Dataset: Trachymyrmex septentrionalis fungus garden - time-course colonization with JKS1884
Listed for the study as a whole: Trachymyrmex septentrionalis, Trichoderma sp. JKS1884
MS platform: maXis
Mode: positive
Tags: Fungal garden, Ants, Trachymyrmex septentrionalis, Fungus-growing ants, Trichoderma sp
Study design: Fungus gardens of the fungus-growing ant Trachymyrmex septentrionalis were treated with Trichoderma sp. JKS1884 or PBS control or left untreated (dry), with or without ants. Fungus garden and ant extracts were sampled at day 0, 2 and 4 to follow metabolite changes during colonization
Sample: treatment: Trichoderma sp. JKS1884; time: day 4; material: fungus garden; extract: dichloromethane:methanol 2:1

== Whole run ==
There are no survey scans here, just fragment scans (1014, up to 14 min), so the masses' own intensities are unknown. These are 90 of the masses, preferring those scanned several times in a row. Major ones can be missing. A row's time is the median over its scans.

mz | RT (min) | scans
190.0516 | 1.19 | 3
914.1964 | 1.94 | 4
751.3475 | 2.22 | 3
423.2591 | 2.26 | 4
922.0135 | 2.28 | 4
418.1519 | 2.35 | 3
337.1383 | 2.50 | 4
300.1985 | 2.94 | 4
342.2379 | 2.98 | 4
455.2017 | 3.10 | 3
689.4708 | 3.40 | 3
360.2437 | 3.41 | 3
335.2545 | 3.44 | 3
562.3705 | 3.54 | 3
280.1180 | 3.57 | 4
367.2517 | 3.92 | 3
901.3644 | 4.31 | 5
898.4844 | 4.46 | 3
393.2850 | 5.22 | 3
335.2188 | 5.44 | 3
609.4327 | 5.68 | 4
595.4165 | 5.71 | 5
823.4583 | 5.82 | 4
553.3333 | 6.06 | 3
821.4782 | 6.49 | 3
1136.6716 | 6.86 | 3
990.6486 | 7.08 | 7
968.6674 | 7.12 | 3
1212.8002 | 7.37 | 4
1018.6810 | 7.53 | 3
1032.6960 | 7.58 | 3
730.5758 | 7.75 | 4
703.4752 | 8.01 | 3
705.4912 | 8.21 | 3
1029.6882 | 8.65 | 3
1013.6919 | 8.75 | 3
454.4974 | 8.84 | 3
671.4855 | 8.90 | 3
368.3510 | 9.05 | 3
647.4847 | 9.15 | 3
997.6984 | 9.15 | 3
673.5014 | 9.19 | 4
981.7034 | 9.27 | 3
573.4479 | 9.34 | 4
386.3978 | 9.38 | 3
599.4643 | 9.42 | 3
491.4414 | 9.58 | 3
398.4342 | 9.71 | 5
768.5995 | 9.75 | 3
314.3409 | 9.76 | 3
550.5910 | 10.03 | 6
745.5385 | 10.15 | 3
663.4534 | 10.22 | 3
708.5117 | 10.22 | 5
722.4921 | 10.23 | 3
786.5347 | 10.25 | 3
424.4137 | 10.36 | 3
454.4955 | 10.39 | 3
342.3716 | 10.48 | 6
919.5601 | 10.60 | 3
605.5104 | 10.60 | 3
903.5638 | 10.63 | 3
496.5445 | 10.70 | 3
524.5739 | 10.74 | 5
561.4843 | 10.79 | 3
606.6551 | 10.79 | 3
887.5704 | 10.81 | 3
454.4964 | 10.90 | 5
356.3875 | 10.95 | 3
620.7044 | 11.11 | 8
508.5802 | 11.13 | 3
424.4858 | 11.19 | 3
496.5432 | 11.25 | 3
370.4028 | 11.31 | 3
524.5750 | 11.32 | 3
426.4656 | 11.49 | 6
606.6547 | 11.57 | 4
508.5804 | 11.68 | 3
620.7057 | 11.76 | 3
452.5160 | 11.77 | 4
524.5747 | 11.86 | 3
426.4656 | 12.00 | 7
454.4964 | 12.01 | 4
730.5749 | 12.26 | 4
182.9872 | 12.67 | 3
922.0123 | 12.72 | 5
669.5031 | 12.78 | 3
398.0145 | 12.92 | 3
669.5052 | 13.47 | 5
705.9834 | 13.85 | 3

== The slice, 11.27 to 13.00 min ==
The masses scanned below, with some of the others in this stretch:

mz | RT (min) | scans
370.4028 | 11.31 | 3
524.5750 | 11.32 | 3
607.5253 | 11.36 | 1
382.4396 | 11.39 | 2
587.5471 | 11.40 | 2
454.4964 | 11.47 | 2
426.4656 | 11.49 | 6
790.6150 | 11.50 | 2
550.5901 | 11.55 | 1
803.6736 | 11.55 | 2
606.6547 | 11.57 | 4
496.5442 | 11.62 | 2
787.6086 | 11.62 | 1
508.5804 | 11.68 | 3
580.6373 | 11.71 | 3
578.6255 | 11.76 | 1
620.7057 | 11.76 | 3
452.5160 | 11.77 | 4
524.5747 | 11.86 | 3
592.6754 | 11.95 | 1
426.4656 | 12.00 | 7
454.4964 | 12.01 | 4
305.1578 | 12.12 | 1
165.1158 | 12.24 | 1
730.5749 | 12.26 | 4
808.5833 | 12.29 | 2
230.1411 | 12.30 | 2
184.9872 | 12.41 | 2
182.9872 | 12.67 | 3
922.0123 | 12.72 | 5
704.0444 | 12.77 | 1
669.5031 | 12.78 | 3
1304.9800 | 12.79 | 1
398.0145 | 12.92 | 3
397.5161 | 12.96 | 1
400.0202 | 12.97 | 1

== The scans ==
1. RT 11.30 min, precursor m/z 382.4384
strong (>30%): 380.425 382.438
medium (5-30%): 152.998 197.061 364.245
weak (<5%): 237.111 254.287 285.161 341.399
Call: Tentative formulas, best first: C26H56N+, score 0.46. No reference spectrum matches.

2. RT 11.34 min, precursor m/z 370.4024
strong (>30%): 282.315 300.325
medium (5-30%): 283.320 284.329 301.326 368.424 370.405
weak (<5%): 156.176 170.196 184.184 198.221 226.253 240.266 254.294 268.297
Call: Tentative composition C24H52NO+. This scan alone may not settle the call.

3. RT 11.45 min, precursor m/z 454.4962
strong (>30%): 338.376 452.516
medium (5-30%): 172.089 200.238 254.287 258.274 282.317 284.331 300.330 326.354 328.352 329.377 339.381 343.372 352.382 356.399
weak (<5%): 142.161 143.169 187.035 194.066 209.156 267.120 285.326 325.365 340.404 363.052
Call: Tentative composition C30H64NO+. This scan alone may not settle the call.

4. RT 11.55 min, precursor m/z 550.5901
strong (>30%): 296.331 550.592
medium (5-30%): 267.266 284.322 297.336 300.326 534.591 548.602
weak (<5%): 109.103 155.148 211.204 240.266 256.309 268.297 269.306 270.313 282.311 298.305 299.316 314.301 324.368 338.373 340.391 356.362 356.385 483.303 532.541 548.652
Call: Tentative composition C37H76NO+. This scan alone may not settle the call.
Peak assignments: 550.592: C37H76NO+ (precursor) | 300.326: C19H42NO+ | 296.331: C20H42N+ | 109.103: C8H13+

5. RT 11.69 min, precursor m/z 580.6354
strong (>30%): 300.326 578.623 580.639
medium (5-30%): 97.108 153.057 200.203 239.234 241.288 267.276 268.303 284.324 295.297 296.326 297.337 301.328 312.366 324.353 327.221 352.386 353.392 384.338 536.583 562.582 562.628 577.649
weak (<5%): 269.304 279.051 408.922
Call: Tentative composition C39H82NO+. This scan alone may not settle the call.

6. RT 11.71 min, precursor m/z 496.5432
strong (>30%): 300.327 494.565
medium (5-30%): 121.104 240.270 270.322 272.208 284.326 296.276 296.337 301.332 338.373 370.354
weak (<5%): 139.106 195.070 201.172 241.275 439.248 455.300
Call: Tentative composition C33H70NO+. This scan alone may not settle the call.

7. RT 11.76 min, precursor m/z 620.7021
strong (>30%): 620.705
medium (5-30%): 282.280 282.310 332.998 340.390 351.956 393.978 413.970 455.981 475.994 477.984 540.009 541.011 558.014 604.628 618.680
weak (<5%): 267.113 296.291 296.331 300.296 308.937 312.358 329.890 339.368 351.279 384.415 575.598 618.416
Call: Likely inorganic or metal-containing ion. This scan alone may not settle the call.

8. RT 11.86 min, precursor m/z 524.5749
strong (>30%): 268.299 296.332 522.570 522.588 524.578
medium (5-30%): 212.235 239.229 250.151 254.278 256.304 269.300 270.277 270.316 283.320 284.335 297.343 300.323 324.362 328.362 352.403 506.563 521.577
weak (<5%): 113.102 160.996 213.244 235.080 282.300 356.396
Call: Tentative composition C35H74NO+.

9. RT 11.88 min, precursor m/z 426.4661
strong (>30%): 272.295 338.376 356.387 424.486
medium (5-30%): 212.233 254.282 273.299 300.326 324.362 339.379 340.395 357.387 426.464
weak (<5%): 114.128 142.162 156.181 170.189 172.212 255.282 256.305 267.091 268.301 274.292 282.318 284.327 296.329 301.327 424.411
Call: Tentative composition C28H60NO+. This scan alone may not settle the call.

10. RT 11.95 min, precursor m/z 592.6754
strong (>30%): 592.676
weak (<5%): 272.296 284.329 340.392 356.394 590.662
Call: Composition C41H86N+; not identified further. This scan alone may not settle the call.

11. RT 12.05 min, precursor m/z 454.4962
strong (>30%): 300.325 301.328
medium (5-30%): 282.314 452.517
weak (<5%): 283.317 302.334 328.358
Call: Tentative composition C30H64NO+. This scan alone may not settle the call.

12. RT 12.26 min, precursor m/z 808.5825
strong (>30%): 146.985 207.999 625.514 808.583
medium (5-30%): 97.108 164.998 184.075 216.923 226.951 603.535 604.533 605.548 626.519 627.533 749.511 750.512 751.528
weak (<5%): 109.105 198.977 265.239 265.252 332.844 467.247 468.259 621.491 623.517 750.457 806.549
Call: Composition C44H84NNaO8P+; not identified further. Likely class: Glycerophospholipids.
Peak assignments: 808.583: C44H84NNaO8P+ (precursor) | 751.528: C41H77NaO8P+ (C3H7N lost) | 750.512: C40H74NNaO8P+ (C4H10 lost) | 749.511: C41H75NaO8P+ (C3H9N lost) | 207.999: C3H8NNaO6P+ | 146.985: C4H4O4P+

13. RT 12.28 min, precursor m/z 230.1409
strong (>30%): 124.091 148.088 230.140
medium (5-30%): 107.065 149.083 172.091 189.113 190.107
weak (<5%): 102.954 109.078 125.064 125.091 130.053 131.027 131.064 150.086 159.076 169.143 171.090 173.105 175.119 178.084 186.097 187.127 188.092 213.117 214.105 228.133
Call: Composition C12H16N5+; not identified further. This scan alone may not settle the call.

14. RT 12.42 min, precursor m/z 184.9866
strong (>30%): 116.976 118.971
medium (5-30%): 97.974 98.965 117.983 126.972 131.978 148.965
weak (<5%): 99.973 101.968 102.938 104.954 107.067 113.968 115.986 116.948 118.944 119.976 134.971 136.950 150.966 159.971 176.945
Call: Likely inorganic or metal-containing ion.

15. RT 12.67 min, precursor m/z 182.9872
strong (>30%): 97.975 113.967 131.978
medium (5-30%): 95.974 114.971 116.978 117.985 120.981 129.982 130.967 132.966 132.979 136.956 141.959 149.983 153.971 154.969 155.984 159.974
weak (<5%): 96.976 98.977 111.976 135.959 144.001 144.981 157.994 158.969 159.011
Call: Likely inorganic or metal-containing ion.

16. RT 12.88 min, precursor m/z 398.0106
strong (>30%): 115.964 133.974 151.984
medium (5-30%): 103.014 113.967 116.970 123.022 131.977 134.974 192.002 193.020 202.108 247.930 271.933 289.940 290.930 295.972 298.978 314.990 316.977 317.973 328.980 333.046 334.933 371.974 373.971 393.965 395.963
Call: Likely inorganic or metal-containing ion.

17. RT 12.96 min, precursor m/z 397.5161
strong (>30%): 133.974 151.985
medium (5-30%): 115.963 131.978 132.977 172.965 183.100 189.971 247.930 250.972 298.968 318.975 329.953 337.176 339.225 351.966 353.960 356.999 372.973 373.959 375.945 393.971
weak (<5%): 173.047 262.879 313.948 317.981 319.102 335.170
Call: Likely inorganic or metal-containing ion.

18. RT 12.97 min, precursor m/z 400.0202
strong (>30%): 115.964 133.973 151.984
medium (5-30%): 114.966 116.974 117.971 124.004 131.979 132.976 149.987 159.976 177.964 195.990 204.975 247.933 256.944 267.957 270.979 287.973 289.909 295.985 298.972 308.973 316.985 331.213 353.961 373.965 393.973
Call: Likely inorganic or metal-containing ion.

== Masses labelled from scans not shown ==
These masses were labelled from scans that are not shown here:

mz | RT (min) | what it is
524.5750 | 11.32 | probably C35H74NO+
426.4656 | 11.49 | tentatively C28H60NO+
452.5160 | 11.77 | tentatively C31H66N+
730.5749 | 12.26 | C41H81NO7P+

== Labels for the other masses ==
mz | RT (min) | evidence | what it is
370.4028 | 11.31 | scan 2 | tentatively C24H52NO+
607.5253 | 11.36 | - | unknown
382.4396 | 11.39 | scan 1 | unknown
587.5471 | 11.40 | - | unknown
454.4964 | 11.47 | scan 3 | tentatively C30H64NO+
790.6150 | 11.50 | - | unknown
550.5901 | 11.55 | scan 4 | tentatively C37H76NO+
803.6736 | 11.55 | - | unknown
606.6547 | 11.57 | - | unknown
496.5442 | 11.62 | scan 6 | tentatively C33H70NO+
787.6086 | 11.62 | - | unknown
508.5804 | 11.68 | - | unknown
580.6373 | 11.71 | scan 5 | tentatively C39H82NO+
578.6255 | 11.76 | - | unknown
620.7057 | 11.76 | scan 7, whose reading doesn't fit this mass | unknown
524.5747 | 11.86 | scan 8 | tentatively C35H74NO+
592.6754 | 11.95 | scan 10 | probably C41H86N+
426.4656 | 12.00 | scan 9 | tentatively C28H60NO+
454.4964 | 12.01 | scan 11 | tentatively C30H64NO+
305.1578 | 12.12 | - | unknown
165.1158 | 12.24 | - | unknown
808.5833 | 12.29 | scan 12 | C44H84NNaO8P+
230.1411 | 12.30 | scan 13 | probably C12H16N5+
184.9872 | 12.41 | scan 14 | probably an inorganic or metal-containing ion
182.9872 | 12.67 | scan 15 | probably an inorganic or metal-containing ion
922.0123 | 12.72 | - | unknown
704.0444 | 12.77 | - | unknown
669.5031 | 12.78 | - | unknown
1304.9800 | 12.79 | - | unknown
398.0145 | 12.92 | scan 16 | probably an inorganic or metal-containing ion
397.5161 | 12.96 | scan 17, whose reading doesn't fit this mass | unknown
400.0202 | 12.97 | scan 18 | probably an inorganic or metal-containing ion